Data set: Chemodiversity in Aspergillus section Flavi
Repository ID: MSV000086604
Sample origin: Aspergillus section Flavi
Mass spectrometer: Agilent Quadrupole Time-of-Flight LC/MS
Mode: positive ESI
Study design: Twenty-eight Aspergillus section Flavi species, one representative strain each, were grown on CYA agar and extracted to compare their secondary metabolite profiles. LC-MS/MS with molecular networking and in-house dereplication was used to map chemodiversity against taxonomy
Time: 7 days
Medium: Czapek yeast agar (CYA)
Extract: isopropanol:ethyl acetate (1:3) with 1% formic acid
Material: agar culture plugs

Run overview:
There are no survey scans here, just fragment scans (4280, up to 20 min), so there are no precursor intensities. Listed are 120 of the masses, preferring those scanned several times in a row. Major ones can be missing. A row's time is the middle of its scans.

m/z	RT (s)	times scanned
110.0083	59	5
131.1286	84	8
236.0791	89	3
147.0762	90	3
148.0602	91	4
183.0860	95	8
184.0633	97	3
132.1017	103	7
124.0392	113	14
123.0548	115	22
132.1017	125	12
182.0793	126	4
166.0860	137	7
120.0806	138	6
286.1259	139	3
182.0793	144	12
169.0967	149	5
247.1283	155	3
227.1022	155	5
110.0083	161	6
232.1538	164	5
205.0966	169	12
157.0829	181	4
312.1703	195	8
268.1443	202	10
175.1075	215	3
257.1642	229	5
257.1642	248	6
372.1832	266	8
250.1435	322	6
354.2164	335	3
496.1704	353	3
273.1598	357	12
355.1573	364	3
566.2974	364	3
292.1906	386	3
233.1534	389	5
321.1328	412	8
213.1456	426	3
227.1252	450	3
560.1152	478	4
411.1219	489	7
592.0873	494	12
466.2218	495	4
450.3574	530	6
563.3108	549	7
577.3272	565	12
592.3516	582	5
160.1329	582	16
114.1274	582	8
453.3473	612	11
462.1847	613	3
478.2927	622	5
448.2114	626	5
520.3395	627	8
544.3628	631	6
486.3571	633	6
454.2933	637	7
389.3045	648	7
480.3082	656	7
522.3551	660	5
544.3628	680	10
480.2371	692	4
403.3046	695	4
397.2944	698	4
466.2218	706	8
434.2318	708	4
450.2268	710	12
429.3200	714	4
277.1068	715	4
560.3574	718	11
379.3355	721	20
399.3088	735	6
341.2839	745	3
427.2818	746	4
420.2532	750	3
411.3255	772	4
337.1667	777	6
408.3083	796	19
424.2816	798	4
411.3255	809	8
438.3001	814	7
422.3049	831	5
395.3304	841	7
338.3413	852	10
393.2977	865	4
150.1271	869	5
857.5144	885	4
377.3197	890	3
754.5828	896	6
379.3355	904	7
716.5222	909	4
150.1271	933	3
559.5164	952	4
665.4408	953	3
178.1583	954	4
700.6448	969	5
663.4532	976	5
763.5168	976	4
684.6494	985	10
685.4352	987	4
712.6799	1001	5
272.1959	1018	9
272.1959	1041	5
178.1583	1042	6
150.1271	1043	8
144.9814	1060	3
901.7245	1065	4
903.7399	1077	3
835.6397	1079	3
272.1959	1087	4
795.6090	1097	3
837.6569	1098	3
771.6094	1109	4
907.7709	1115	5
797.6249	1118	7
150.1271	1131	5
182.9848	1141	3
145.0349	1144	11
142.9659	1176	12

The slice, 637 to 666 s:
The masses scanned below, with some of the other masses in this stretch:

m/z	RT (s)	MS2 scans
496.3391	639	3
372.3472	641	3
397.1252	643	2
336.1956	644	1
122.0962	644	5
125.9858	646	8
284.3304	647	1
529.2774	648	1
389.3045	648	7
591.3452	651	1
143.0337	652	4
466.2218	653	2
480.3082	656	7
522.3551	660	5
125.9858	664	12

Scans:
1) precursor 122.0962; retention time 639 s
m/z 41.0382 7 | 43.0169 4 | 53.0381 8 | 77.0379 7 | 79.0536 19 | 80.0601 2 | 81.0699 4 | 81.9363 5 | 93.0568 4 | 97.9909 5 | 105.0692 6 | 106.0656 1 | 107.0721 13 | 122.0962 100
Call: Likely formula C8H11N ([M+H]+, ion C8H12N+). Likely class: Pyridines and derivatives.
Fragment ions:
- 41.0382 = C3H5+ (loss of C5H7N)
- 53.0381 = C4H5+ (loss of C4H7N)
- 77.0379 = C6H5+ (loss of C2H7N)
- 79.0536 = C6H7+ (loss of C2H5N)
- 81.0699 = C6H9+ (loss of C2H3N)
- 93.0568 = C6H7N+•
- 105.0692 = C8H9+ (loss of NH3)
- 106.0656 = C7H8N+ (loss of CH4)
- 107.0721 = C7H9N+•
- 122.0962 = C8H12N+ (precursor)
Structure candidates for C8H11N [M+H]+, most likely first:
- 2,4,6-Trimethylpyridine, Cc1cc(C)nc(C)c1: 48%
- 2,3,6-trimethylpyridine, Cc1ccc(C)c(C)n1: 6%
- something else: 46%

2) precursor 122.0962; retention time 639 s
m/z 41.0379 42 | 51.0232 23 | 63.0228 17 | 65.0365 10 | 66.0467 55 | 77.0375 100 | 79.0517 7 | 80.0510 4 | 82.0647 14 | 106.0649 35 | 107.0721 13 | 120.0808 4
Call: Likely formula C8H11N ([M+H]+, ion C8H12N+). Likely class: Pyridines and derivatives.
Fragment ions:
- 41.0379 = C3H5+ (loss of C5H7N)
- 51.0232 = C4H3+ (loss of C4H9N)
- 63.0228 = C5H3+ (loss of C3H9N)
- 77.0375 = C6H5+ (loss of C2H7N)
- 82.0647 = C5H8N+ (loss of C3H4)
- 106.0649 = C7H8N+ (loss of CH4)
- 107.0721 = C7H9N+•
Structure candidates for C8H11N [M+H]+, most likely first:
- 2,4,6-Trimethylpyridine, Cc1cc(C)nc(C)c1: 28%
- 2,3,6-trimethylpyridine, Cc1ccc(C)c(C)n1: 6%
- 2,3,5-Trimethylpyridine, Cc1cnc(C)c(C)c1: 4%
- something else: 62%

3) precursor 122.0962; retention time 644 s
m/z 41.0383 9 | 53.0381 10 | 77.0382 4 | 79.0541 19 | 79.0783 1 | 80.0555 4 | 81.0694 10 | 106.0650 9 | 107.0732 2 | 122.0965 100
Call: The ion is C8H12N+. Likely class: Pyridines and derivatives.
Fragment ions:
- 41.0383 = C3H5+ (loss of C5H7N)
- 53.0381 = C4H5+ (loss of C4H7N)
- 77.0382 = C6H5+ (loss of C2H7N)
- 79.0541 = C6H7+ (loss of C2H5N)
- 81.0694 = C6H9+ (loss of C2H3N)
- 106.0650 = C7H8N+ (loss of CH4)
- 107.0732 = C7H9N+•
- 122.0965 = C8H12N+ (precursor)

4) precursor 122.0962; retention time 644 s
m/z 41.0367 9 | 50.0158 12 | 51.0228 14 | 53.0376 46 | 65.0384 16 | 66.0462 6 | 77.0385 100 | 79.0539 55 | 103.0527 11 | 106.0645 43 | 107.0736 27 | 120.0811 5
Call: Likely formula C8H11N ([M+H]+, ion C8H12N+).
Fragment ions:
- 50.0158 = C4H2+•
- 51.0228 = C4H3+ (loss of C4H9N)
- 53.0376 = C4H5+ (loss of C4H7N)
- 65.0384 = C5H5+ (loss of C3H7N)
- 77.0385 = C6H5+ (loss of C2H7N)
- 79.0539 = C6H7+ (loss of C2H5N)
- 106.0645 = C7H8N+ (loss of CH4)
- 107.0736 = C7H9N+•
Structure candidates for C8H11N [M+H]+, most likely first:
- 2,4,6-Trimethylpyridine, Cc1cc(C)nc(C)c1: 28%
- 2,3,6-trimethylpyridine, Cc1ccc(C)c(C)n1: 6%
- 2,3,5-Trimethylpyridine, Cc1cnc(C)c(C)c1: 4%
- something else: 62%

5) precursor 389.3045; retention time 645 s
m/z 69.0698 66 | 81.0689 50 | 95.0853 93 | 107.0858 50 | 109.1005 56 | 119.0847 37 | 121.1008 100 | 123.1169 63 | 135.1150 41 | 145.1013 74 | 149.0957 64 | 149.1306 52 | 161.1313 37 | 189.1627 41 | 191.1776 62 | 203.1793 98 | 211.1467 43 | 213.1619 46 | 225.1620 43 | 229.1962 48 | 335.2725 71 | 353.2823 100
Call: The ion is C25H41O3+.
Fragment ions:
- 69.0698 = C5H9+
- 81.0689 = C6H9+
- 95.0853 = C7H11+
- 107.0858 = C8H11+
- 109.1005 = C8H13+
- 119.0847 = C9H11+
- 121.1008 = C9H13+
- 123.1169 = C9H15+
- 145.1013 = C11H13+
- 149.0957 = C10H13O+
- 161.1313 = C12H17+
- 189.1627 = C14H21+
- 203.1793 = C15H23+
- 211.1467 = C16H19+
- 335.2725 = C25H35+ (loss of 3 H2O)
- 353.2823 = C25H37O+ (loss of 2 H2O)

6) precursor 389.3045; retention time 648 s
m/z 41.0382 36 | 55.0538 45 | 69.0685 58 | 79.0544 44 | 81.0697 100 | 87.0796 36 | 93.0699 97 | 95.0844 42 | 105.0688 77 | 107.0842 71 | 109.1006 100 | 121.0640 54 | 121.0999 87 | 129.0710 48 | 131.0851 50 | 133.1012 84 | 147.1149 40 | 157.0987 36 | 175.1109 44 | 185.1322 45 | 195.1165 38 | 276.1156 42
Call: The ion is C25H41O3+.
Fragment ions:
- 41.0382 = C3H5+
- 55.0538 = C4H7+
- 79.0544 = C6H7+
- 81.0697 = C6H9+
- 87.0796 = C5H11O+
- 93.0699 = C7H9+
- 95.0844 = C7H11+
- 105.0688 = C8H9+
- 109.1006 = C8H13+
- 121.0640 = C8H9O+
- 131.0851 = C10H11+
- 133.1012 = C10H13+
- 175.1109 = C12H15O+
- 185.1322 = C14H17+
- 195.1165 = C15H15+

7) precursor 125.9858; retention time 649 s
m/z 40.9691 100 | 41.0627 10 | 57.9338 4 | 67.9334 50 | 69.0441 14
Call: Likely inorganic or metal-containing ion.

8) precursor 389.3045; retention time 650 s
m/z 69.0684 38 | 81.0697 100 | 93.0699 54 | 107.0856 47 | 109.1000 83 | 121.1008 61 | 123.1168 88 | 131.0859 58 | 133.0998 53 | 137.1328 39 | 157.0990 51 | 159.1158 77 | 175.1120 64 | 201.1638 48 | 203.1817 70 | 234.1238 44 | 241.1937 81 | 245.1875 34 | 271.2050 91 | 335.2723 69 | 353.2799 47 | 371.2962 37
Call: Likely formula C25H40O3 ([M+H]+, ion C25H41O3+).
Fragment ions:
- 81.0697 = C6H9+
- 93.0699 = C7H9+
- 107.0856 = C8H11+
- 109.1000 = C8H13+
- 121.1008 = C9H13+
- 123.1168 = C9H15+
- 131.0859 = C10H11+
- 137.1328 = C10H17+
- 159.1158 = C12H15+
- 175.1120 = C12H15O+
- 201.1638 = C15H21+
- 234.1238 = C14H18O3+•
- 241.1937 = C18H25+
- 271.2050 = C19H27O+
- 335.2723 = C25H35+ (loss of 3 H2O)
Structure candidates for C25H40O3 [M+H]+, most likely first:
- CC(C)=CC=CC(C)C1CCC2(C)CC3(O)C(C)CC(O)C3C(CO)=CCC12: 6%
- 16,17-dihydroophiobolin H, CC(C)=CCCC(C)C1CCC2(C)CC3C4C(=CCC12)COC4(O)CC3(C)O: 4%
- something else: 90%

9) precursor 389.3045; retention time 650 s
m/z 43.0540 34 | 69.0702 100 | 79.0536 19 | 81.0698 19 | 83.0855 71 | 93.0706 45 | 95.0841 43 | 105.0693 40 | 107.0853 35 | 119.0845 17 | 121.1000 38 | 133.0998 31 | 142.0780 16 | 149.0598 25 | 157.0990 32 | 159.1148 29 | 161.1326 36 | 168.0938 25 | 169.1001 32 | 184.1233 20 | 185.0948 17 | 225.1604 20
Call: Likely formula C25H40O3 ([M+H]+, ion C25H41O3+).
Fragment ions:
- 43.0540 = C3H7+
- 69.0702 = C5H9+
- 79.0536 = C6H7+
- 81.0698 = C6H9+
- 83.0855 = C6H11+
- 93.0706 = C7H9+
- 105.0693 = C8H9+
- 107.0853 = C8H11+
- 119.0845 = C9H11+
- 121.1000 = C9H13+
- 142.0780 = C11H10+•
- 149.0598 = C9H9O2+
- 161.1326 = C12H17+
- 168.0938 = C13H12+•
- 169.1001 = C13H13+
- 184.1233 = C14H16+•
- 185.0948 = C13H13O+

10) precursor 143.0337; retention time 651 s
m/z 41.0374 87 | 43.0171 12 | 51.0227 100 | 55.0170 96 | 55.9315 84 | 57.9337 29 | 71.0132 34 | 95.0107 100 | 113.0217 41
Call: Likely formula C6H6O4 ([M+H]+, ion C6H7O4+).

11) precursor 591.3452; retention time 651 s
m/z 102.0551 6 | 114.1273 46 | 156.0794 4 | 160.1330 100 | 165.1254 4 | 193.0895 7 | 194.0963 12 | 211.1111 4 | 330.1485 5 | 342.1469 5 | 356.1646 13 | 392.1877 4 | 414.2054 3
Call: Small ions: 160.1330 C8H18NO2+, 114.1273 C7H16N+, 102.0551 C4H8NO2+. Candidate ion formulas, none certain: C32H51N2O6S+, score 0.19. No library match.

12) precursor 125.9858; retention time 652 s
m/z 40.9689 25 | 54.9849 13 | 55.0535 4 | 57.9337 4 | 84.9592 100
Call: Likely inorganic or metal-containing ion.

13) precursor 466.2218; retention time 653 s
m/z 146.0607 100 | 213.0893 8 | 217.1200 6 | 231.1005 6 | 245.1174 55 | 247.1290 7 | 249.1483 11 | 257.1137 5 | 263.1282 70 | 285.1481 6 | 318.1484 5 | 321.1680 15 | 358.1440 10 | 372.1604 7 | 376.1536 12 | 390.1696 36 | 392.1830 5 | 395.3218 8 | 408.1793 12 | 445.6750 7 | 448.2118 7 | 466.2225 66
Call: Likely formula C27H31NO6 ([M+H]+, ion C27H32NO6+).
Fragment ions:
- 146.0607 = C9H8NO+
- 231.1005 = C14H15O3+
- 245.1174 = C15H17O3+
- 249.1483 = C15H21O3+
- 263.1282 = C15H19O4+
- 285.1481 = C18H21O3+
- 318.1484 = C21H20NO2+
- 321.1680 = C18H25O5+
- 372.1604 = C24H22NO3+
- 376.1536 = C23H22NO4+ (loss of C4H10O2)
- 390.1696 = C24H24NO4+ (loss of C3H8O2)
- 392.1830 = C24H26NO4+ (loss of C3H6O2)
- 408.1793 = C24H26NO5+ (loss of C3H6O)
- 448.2118 = C27H30NO5+ (loss of H2O)
- 466.2225 = C27H32NO6+ (precursor)

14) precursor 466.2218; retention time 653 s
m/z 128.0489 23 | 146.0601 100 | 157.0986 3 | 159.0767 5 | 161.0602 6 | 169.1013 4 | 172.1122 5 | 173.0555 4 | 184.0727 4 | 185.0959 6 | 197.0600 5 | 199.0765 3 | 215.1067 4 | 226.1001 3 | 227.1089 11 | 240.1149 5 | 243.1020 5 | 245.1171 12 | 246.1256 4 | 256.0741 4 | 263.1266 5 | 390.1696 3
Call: Tentative composition C27H32NO6+.
Fragment ions:
- 128.0489 = C9H6N+
- 146.0601 = C9H8NO+
- 161.0602 = C10H9O2+
- 169.1013 = C13H13+
- 172.1122 = C12H14N+
- 185.0959 = C13H13O+
- 197.0600 = C13H9O2+
- 243.1020 = C15H15O3+
- 245.1171 = C15H17O3+
- 256.0741 = C18H10NO+
- 263.1266 = C15H19O4+

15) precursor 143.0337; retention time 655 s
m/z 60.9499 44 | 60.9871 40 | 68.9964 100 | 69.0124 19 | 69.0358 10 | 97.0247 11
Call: The ion is C6H7O4+.

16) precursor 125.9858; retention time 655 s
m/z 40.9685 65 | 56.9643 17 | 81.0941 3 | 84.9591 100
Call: Likely inorganic or metal-containing ion.

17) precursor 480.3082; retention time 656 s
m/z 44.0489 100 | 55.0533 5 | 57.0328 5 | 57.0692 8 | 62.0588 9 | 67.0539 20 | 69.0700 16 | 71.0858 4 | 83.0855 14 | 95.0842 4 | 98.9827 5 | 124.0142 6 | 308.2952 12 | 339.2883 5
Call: A weak lead: LPE 18:1, C23H46NO7P, [M+H]+.
Fragment ions:
- 44.0489 = C2H6N+
- 55.0533 = C4H7+
- 57.0328 = C3H5O+
- 57.0692 = C4H9+
- 67.0539 = C5H7+
- 69.0700 = C5H9+
- 83.0855 = C6H11+
- 308.2952 = C20H38NO+
- 339.2883 = C21H39O3+

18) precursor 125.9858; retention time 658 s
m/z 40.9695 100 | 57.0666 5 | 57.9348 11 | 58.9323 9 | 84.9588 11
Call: Likely inorganic or metal-containing ion.

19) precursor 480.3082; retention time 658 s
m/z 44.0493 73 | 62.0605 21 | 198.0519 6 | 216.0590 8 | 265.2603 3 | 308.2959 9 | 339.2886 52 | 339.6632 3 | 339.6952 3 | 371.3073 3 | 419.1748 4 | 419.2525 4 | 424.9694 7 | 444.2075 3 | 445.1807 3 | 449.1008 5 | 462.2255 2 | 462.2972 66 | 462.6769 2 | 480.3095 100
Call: Fragments are those of a lysophosphatidylethanolamine. Mass fits LPE 18:1, C23H46NO7P, as [M+H]+. The chain is known only by its carbons and double bonds.
Fragment ions:
- 44.0493 = C2H6N+
- 62.0605 = C2H8NO+
- 198.0519 = C5H13NO5P+
- 339.2886 = C21H39O3+
- 462.2972 = C23H45NO6P+ (loss of H2O)
- 480.3095 = C23H47NO7P+ (precursor)

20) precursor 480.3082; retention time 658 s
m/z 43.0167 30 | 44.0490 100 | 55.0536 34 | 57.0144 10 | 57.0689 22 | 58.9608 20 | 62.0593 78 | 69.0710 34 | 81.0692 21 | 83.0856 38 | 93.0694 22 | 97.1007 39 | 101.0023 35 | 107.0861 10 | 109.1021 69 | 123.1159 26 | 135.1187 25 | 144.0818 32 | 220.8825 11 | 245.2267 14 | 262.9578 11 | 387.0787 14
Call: Likely formula C23H46NO7P ([M+H]+, ion C23H47NO7P+). Likely class: Glycerophospholipids.
Fragment ions:
- 44.0490 = C2H6N+
- 55.0536 = C4H7+
- 57.0689 = C4H9+
- 62.0593 = C2H8NO+
- 81.0692 = C6H9+
- 83.0856 = C6H11+
- 93.0694 = C7H9+
- 97.1007 = C7H13+
- 107.0861 = C8H11+
- 123.1159 = C9H15+
- 245.2267 = C18H29+

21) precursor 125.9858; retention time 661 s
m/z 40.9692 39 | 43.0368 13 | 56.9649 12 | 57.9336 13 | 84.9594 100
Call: Likely inorganic or metal-containing ion. A better scan would help confirm this.

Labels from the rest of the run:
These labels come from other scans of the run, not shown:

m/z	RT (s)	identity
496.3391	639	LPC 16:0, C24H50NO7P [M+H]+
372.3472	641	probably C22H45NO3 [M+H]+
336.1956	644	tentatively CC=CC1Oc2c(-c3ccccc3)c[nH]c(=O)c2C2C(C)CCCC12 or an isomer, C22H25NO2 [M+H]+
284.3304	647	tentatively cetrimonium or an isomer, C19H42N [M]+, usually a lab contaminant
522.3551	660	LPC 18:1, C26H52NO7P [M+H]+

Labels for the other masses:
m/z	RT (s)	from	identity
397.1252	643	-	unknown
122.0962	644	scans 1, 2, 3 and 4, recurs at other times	probably C8H11N [M+H]+ (perhaps background, or a peak's tail)
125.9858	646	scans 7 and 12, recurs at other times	probably an inorganic or metal-containing ion (perhaps background, or a peak's tail)
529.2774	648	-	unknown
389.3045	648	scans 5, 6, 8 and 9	probably C25H40O3 [M+H]+
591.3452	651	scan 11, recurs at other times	unknown (perhaps background, or a peak's tail)
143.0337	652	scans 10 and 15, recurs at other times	probably C6H6O4 [M+H]+ (perhaps background, or a peak's tail)
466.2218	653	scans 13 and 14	probably C27H31NO6 [M+H]+
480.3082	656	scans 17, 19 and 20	LPE 18:1, C23H46NO7P [M+H]+
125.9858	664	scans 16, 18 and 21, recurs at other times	probably an inorganic or metal-containing ion (perhaps background, or a peak's tail)